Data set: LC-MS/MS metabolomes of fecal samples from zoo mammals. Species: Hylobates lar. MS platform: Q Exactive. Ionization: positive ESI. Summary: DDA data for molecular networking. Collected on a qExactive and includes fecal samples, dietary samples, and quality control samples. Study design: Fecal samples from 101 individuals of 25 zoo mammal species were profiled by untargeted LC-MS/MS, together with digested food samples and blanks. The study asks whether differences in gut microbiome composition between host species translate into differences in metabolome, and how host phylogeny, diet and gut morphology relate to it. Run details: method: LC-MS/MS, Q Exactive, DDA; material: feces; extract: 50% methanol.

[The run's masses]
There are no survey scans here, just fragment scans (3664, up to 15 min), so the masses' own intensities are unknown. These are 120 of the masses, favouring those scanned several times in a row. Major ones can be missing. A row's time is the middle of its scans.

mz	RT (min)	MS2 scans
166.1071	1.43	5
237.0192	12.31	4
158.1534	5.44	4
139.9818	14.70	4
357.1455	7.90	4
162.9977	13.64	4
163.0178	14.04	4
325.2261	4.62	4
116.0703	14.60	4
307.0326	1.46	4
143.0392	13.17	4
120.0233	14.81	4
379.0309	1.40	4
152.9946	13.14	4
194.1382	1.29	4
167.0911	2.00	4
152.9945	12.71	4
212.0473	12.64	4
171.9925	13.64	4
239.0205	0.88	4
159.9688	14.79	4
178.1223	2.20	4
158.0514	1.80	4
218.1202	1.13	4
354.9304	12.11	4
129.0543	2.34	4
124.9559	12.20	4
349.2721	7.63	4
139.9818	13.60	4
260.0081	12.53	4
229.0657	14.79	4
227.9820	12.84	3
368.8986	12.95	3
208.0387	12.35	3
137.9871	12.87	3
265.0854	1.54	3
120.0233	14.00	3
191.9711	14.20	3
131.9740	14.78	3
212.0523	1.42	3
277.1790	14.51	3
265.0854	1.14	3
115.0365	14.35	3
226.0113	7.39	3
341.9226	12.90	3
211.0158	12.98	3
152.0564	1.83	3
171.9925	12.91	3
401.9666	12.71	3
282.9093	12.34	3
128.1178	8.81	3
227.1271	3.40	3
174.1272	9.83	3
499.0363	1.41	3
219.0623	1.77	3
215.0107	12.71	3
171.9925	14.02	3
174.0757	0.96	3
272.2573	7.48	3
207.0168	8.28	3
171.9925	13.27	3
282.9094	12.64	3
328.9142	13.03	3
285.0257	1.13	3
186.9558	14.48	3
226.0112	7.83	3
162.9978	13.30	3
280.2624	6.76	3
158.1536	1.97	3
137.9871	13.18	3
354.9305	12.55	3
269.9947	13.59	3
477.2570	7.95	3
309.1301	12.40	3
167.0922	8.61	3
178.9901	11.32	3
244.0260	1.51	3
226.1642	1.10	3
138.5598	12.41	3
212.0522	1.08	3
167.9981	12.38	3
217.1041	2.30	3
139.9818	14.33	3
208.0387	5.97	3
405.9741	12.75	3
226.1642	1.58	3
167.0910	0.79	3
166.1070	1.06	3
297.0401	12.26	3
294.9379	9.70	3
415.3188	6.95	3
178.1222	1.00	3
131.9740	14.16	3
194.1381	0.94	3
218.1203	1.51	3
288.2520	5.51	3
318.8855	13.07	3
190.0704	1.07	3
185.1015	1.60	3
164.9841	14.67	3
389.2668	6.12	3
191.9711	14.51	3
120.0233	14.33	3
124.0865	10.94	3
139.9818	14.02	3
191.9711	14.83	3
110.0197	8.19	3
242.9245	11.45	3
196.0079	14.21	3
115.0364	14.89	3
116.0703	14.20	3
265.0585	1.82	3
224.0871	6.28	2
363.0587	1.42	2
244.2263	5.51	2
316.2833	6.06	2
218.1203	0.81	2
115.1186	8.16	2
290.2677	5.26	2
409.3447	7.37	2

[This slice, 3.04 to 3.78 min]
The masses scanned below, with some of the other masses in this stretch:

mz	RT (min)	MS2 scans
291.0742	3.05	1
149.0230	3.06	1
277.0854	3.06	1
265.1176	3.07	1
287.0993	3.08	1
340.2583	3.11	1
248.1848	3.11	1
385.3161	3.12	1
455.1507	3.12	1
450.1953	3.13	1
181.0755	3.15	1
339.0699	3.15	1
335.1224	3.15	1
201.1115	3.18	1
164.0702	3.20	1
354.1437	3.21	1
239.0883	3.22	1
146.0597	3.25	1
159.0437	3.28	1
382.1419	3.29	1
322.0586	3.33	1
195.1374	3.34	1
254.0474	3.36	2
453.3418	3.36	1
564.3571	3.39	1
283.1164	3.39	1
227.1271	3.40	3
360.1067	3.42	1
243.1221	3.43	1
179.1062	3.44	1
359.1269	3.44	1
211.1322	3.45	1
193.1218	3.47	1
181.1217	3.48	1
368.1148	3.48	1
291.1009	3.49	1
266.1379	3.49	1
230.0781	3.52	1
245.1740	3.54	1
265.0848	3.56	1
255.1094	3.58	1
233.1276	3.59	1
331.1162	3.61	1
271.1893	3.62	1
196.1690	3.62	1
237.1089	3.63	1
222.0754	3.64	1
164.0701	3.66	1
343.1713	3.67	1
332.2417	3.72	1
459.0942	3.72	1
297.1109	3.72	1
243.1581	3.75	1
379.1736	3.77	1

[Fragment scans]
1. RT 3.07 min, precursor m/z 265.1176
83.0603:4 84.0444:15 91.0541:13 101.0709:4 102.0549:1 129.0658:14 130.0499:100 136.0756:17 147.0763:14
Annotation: [M+H]+, C13H16N2O4, N=C(O)CCC(N=C(O)Cc1ccccc1)C(=O)O, Phenylacetylglutamine [level 2]. Compound class: Organic acids and derivatives > Carboxylic acids and derivatives.
Peak formulas, by exact mass:
- 83.0603 = C4H7N2+
- 84.0444 = C4H6NO+
- 91.0541 = C7H7+ benzyl/tropylium
- 101.0709 = C4H9N2O+
- 102.0549 = C4H8NO2+
- 129.0658 = C5H9N2O2+
- 130.0499 = C5H8NO3+ (piece *C(CCC(=N)O)C(=O)O)
- 136.0756 = C8H10NO+ (piece *N=C(O)Cc1ccccc1)
- 147.0763 = C5H11N2O3+

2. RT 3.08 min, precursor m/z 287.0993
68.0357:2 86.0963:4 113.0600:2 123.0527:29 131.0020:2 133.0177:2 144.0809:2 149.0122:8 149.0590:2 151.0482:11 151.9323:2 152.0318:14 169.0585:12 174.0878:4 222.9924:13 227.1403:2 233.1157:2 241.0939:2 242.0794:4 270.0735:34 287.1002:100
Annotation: Comes out with scan 1, and together they fit one molecule, C13H16N2O4, as [M+H]+ there and [M+Na]+ here. [M+Na]+ of C13H16N2O4. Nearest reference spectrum Phenylacetylglutamine, N=C(O)CCC(N=C(O)Cc1ccccc1)C(=O)O; the fit is partial, so an isomer is as likely. Class: Carboxylic acids and derivatives.
Peak formulas, by exact mass:
- 123.0527 = C4H8N2NaO+
- 151.0482 = C5H8N2NaO2+
- 152.0318 = C5H7NNaO3+
- 169.0585 = C5H10N2NaO3+
- 270.0735 = C13H13NNaO4+ (NH3 lost)
- 287.1002 = precursor

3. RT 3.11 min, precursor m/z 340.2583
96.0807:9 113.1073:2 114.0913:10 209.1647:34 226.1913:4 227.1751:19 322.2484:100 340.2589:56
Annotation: Ion formula C18H34N3O3+; adduct and structure open. Likely class: Lactams.
Peak formulas, by exact mass:
- 96.0807 = C6H10N+
- 114.0913 = C6H12NO+
- 209.1647 = C12H21N2O+
- 227.1751 = C12H23N2O2+
- 322.2484 = C18H32N3O2+ (H2O lost)
- 340.2589 = precursor

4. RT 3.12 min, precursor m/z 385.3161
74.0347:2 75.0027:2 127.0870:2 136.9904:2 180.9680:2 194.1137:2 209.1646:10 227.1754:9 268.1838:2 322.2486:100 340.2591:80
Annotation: Ranked ion formulas (unconfirmed): C20H41N4O3+, score 0.78. If right, neutral C20H40N4O3, [M+H]+. Under C20H41N4O3+: assigned product ions: 340.2591 C18H34N3O3+, 322.2486 C18H32N3O2+, 227.1754 C12H23N2O2+, 209.1646 C12H21N2O+. Neutral losses: C2H7N to 340.2591.

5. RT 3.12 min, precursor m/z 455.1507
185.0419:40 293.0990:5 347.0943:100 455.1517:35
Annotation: C19H28NaO11+; most likely C19H28O11 as [M+Na]+. No structure assigned.
Peak formulas, by exact mass:
- 185.0419 = C6H10NaO5+
- 293.0990 = C13H18NaO6+
- 347.0943 = C12H20NaO10+
- 455.1517 = precursor
Structure candidates for C19H28O11 [M+Na]+, most likely first:
- 0.11 Cc1ccc(OC2OC(CO)C(O)C(O)C2OC2OC(CO)C(O)C(O)C2O)cc1 (in silico)
- 0.05 OCC1OC(OC2C(CO)OC(OCc3ccccc3)C(O)C2O)C(O)C(O)C1O
- 0.84 not listed

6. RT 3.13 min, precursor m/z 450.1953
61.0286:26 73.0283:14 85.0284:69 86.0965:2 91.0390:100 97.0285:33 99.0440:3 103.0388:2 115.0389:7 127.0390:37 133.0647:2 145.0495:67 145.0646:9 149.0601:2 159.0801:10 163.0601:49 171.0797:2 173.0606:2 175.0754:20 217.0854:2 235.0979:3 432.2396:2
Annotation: Comes out with scan 5, and the two masses fit one molecule, C19H28O11, as [M+Na]+ there and [M+NH4]+ here. The ion is then C19H32NO11+.
Peak formulas, by exact mass:
- 61.0286 = C2H5O2+
- 73.0283 = C3H5O2+
- 85.0284 = C4H5O2+
- 91.0390 = C3H7O3+
- 97.0285 = C5H5O2+
- 99.0440 = C5H7O2+
- 103.0388 = C4H7O3+
- 115.0389 = C5H7O3+
- 127.0390 = C6H7O3+
- 145.0495 = C6H9O4+
- 145.0646 = C10H9O+
- 163.0601 = C6H11O5+
- 171.0797 = C12H11O+
- 175.0754 = C11H11O2+

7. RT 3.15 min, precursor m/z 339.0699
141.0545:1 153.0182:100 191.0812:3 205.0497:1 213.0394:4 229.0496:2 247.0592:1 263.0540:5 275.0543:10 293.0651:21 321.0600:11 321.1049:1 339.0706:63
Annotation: Ion formula C15H15O9+; adduct and structure open.
Peak formulas, by exact mass:
- 153.0182 = C7H5O4+
- 263.0540 = C13H11O6+ (C2H4O3 lost)
- 275.0543 = C14H11O6+ (CH2O2 + H2O lost)
- 293.0651 = C14H13O7+ (CH2O2 lost)
- 321.0600 = C15H13O8+ (H2O lost)
- 339.0706 = precursor

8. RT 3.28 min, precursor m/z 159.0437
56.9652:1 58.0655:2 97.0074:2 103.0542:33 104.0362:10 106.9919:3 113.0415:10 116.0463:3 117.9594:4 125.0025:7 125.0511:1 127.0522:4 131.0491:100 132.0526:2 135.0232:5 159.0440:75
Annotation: Ion formula C10H7O2+; adduct and structure open.
Peak formulas, by exact mass:
- 103.0542 = C8H7+ (C2O2 lost)
- 131.0491 = C9H7O+ (CO lost)
- 159.0440 = precursor

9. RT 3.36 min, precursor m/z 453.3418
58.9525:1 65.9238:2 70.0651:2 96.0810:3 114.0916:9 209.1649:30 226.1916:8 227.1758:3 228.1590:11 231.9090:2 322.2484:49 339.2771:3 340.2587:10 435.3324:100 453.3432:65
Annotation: Ion formula C24H45N4O4+; adduct and structure open.
Peak formulas, by exact mass:
- 114.0916 = C6H12NO+
- 209.1649 = C12H21N2O+
- 226.1916 = C12H24N3O+
- 228.1590 = C12H22NO3+
- 322.2484 = C18H32N3O2+
- 340.2587 = C18H34N3O3+
- 435.3324 = C24H43N4O3+ (H2O lost)
- 453.3432 = precursor

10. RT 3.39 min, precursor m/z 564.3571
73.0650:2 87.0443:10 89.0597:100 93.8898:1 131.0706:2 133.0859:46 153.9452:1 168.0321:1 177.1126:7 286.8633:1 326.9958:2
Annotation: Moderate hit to dodecaethylene glycol, C(COCCOCCOCCOCCOCCOCCOCCOCCOCCOCCO)OCCO; C24H50O13 as [M+NH4]+. The formula is firmer than the structure. Class: Organic oxygen compounds > Organooxygen compounds.
Peak formulas, by exact mass:
- 73.0650 = C4H9O+
- 87.0443 = C4H7O2+
- 89.0597 = C4H9O2+
- 131.0706 = C6H11O3+
- 133.0859 = C6H13O3+
- 177.1126 = C8H17O4+

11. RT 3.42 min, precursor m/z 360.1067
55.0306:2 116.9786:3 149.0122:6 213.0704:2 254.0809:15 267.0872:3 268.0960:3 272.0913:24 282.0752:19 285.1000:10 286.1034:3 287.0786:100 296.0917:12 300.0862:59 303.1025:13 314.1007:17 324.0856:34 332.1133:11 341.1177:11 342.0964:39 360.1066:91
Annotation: C18H18NO7+; most likely C18H17NO7 as [M+H]+. No structure assigned.
Peak formulas, by exact mass:
- 254.0809 = C15H12NO3+
- 272.0913 = C15H14NO4+ (C3H4O3 lost)
- 282.0752 = C16H12NO4+ (C2H6O3 lost)
- 285.1000 = C16H15NO4+•
- 287.0786 = C15H13NO5+•
- 296.0917 = C17H14NO4+ (CH2O2 + H2O lost)
- 300.0862 = C16H14NO5+ (C2H4O2 lost)
- 324.0856 = C18H14NO5+ (2 H2O lost)
- 332.1133 = C17H18NO6+ (CO lost)
- 342.0964 = C18H16NO6+ (H2O lost)
- 360.1066 = precursor

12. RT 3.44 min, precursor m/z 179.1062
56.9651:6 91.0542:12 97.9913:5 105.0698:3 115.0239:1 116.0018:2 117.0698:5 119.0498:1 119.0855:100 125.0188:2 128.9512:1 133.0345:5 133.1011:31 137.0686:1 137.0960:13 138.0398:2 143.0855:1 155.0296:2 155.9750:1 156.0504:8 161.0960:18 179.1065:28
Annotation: Ion formula C11H15O2+; adduct and structure open.
Peak formulas, by exact mass:
- 91.0542 = C7H7+ (C4H8O2 lost)
- 117.0698 = C9H9+ (C2H6O2 lost)
- 119.0855 = C9H11+ (C2H4O2 lost)
- 133.1011 = C10H13+ (CH2O2 lost)
- 137.0960 = C9H13O+ (C2H2O lost)
- 161.0960 = C11H13O+ (H2O lost)
- 179.1065 = precursor

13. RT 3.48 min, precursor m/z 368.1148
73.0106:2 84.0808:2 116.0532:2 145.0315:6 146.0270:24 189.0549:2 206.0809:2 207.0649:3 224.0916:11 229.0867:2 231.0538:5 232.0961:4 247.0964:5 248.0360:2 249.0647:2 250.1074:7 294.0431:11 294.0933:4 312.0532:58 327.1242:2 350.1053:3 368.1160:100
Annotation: Best ion formula, uncertain: C17H22NO6S+.
Peak formulas, by exact mass:
- 73.0106 = C3H5S+
- 145.0315 = C6H9O2S+
- 146.0270 = C5H8NO2S+
- 207.0649 = C11H11O4+
- 224.0916 = C11H14NO4+
- 232.0961 = C13H14NO3+
- 247.0964 = C14H15O4+
- 250.1074 = C13H16NO4+
- 294.0431 = C13H12NO5S+ (C4H10O lost)
- 312.0532 = C13H14NO6S+ (C4H8 lost)
- 350.1053 = C17H20NO5S+ (H2O lost)
- 368.1160 = precursor

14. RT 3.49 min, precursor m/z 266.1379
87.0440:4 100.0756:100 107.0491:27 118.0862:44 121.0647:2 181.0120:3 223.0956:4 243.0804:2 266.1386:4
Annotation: Ion formula C14H20NO4+; adduct and structure open.
Peak formulas, by exact mass:
- 100.0756 = C5H10NO+
- 107.0491 = C7H7O+
- 118.0862 = C5H12NO2+
- 266.1386 = precursor

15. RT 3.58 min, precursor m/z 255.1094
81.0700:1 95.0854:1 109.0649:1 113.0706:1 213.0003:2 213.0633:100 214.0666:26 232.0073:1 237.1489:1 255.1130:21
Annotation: Ion formula C13H16N2NaO2+; adduct and structure open. Another ion of the same compound would help confirm this.
Peak formulas, by exact mass:
- 213.0633 = C10H10N2NaO2+ (C3H6 lost)
- 255.1130 = precursor

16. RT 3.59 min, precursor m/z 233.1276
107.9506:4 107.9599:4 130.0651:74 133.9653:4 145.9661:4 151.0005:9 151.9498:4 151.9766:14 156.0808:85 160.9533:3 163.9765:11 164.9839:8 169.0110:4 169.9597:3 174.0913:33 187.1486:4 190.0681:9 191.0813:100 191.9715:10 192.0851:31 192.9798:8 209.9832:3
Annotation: Ion formula C13H17N2O2+; adduct and structure open.
Peak formulas, by exact mass:
- 130.0651 = C9H8N+
- 156.0808 = C11H10N+ (C2H7NO2 lost)
- 174.0913 = C11H12NO+ (C2H5NO lost)
- 191.0813 = C10H11N2O2+ (C3H6 lost)

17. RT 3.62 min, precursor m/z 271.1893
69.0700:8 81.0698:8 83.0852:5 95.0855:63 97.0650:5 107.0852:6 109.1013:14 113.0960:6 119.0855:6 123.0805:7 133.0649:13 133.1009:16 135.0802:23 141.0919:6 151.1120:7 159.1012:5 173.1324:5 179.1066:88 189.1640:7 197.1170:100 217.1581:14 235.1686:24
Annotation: Ion formula C15H27O4+; adduct and structure open.
Peak formulas, by exact mass:
- 69.0700 = C5H9+
- 81.0698 = C6H9+
- 83.0852 = C6H11+
- 95.0855 = C7H11+
- 97.0650 = C6H9O+
- 107.0852 = C8H11+
- 109.1013 = C8H13+
- 113.0960 = C7H13O+
- 119.0855 = C9H11+
- 123.0805 = C8H11O+
- 133.0649 = C9H9O+
- 133.1009 = C10H13+
- 135.0802 = C9H11O+
- 141.0919 = C8H13O2+
- 151.1120 = C10H15O+
- 159.1012 = C8H15O3+
- 173.1324 = C13H17+
- 189.1640 = C14H21+
- 197.1170 = C11H17O3+ (C4H10O lost)
- 217.1581 = C15H21O+ (3 H2O lost)
- 235.1686 = C15H23O2+ (2 H2O lost)

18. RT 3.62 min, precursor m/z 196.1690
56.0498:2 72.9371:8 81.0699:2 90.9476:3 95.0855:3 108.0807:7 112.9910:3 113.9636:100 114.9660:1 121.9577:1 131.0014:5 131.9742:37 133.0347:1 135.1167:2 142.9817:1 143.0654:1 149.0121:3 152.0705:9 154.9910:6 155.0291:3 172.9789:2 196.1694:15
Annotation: Best ion formula, uncertain: C12H22NO+. Much of the strong signal is not assigned to this ion.

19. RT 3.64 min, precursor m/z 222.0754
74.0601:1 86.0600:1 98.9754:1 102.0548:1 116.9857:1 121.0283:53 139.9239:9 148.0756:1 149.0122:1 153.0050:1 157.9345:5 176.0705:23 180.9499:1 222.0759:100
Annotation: C11H12NO4+; most likely C11H11NO4 as [M+H]+. No structure assigned. Likely class: Carboxylic acids and derivatives.
Peak formulas, by exact mass:
- 121.0283 = C7H5O2+
- 176.0705 = C10H10NO2+ (CH2O2 lost)
- 222.0759 = precursor
Structure candidates for C11H11NO4 [M+H]+, most likely first:
- 0.39 Vulnibactin 2, CC1OC(c2ccccc2O)=NC1C(=O)O
- 0.23 CC1(C(=O)O)COC(c2ccccc2O)=N1
- 0.38 not listed

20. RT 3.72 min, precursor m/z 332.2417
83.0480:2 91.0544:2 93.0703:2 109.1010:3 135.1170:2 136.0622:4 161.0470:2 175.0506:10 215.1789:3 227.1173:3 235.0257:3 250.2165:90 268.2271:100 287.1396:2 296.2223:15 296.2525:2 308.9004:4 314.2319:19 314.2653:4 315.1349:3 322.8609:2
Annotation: Ion formula C17H34NO5+; adduct and structure open.
Peak formulas, by exact mass:
- 250.2165 = C16H28NO+
- 268.2271 = C16H30NO2+ (CH2O2 + H2O lost)
- 296.2223 = C17H30NO3+ (2 H2O lost)
- 314.2319 = C17H32NO4+ (H2O lost)

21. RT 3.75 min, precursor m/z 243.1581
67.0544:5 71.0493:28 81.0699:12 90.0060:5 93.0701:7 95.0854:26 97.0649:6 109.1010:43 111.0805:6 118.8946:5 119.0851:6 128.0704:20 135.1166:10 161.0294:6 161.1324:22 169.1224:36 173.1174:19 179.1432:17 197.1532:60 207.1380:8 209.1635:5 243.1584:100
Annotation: C13H23O4+; most likely C13H22O4 as [M+H]+. No structure assigned.
Peak formulas, by exact mass:
- 67.0544 = C5H7+
- 71.0493 = C4H7O+
- 81.0699 = C6H9+
- 93.0701 = C7H9+
- 95.0854 = C7H11+
- 97.0649 = C6H9O+
- 109.1010 = C8H13+
- 111.0805 = C7H11O+
- 119.0851 = C9H11+
- 135.1166 = C10H15+
- 161.1324 = C12H17+
- 169.1224 = C10H17O2+ (C3H6O2 lost)
- 173.1174 = C9H17O3+ (C4H6O lost)
- 179.1432 = C12H19O+ (CH2O2 + H2O lost)
- 197.1532 = C12H21O2+ (CH2O2 lost)
- 207.1380 = C13H19O2+ (2 H2O lost)
- 243.1584 = precursor

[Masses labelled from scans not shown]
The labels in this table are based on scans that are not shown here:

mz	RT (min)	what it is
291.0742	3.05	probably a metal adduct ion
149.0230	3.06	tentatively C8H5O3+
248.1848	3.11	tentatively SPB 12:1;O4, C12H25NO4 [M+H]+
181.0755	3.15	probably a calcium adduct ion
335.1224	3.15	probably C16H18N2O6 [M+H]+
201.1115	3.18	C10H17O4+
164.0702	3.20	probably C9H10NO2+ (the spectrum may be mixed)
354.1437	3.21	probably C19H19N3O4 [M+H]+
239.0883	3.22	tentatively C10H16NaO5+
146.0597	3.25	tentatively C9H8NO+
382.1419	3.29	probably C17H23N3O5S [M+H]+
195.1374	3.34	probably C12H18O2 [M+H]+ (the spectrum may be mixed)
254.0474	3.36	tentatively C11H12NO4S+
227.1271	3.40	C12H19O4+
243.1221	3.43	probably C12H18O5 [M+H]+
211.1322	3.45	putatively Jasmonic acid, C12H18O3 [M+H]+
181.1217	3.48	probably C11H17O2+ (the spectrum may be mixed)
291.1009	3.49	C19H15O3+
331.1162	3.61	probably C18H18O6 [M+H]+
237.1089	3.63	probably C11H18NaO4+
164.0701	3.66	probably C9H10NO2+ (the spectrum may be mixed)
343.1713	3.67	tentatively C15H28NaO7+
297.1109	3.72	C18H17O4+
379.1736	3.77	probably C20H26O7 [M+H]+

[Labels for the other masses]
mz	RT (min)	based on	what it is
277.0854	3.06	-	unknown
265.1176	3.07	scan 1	putatively Phenylacetylglutamine, C13H16N2O4 [M+H]+
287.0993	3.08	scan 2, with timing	probably [M+Na]+ of the molecule that gives 265.1176 (putatively Phenylacetylglutamine)
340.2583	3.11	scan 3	C18H34N3O3+
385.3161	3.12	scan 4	unknown
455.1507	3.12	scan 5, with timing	probably [M+Na]+ of the molecule that gives 450.1953 (C19H28O11)
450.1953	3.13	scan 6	probably C19H28O11 [M+NH4]+
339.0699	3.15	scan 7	C15H15O9+
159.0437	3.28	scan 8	C10H7O2+
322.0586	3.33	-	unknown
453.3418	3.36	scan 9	C24H45N4O4+
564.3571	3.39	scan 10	tentatively dodecaethylene glycol or an isomer, C24H50O13 [M+NH4]+, usually a lab contaminant
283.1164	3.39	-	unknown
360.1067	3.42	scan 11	probably C18H17NO7 [M+H]+
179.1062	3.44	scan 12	C11H15O2+
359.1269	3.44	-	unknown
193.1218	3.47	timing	probably [M+H-H2O]+ of the molecule that gives 211.1322 (putatively Jasmonic acid)
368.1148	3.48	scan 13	tentatively C17H22NO6S+
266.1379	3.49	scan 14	C14H20NO4+
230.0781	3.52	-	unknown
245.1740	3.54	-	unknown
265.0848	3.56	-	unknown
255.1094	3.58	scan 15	probably C13H16N2NaO2+
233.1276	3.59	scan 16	C13H17N2O2+
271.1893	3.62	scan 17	C15H27O4+
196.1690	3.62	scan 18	tentatively C12H22NO+ (the spectrum may be mixed)
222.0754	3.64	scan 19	probably C11H11NO4 [M+H]+
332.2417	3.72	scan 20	C17H34NO5+
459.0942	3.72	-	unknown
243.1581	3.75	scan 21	probably C13H22O4 [M+H]+

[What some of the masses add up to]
- At 3.07 min, 2 masses probably come from one molecule, putatively Phenylacetylglutamine (C13H16N2O4): 265.1176 [M+H]+ and 287.0993 [M+Na]+.
- At 3.13 min, 2 masses probably come from one molecule, C19H28O11: 450.1953 [M+NH4]+ and 455.1507 [M+Na]+.
- At 3.45 min, 2 masses probably come from one molecule, putatively Jasmonic acid (C12H18O3): 211.1322 [M+H]+ and 193.1218 [M+H-H2O]+.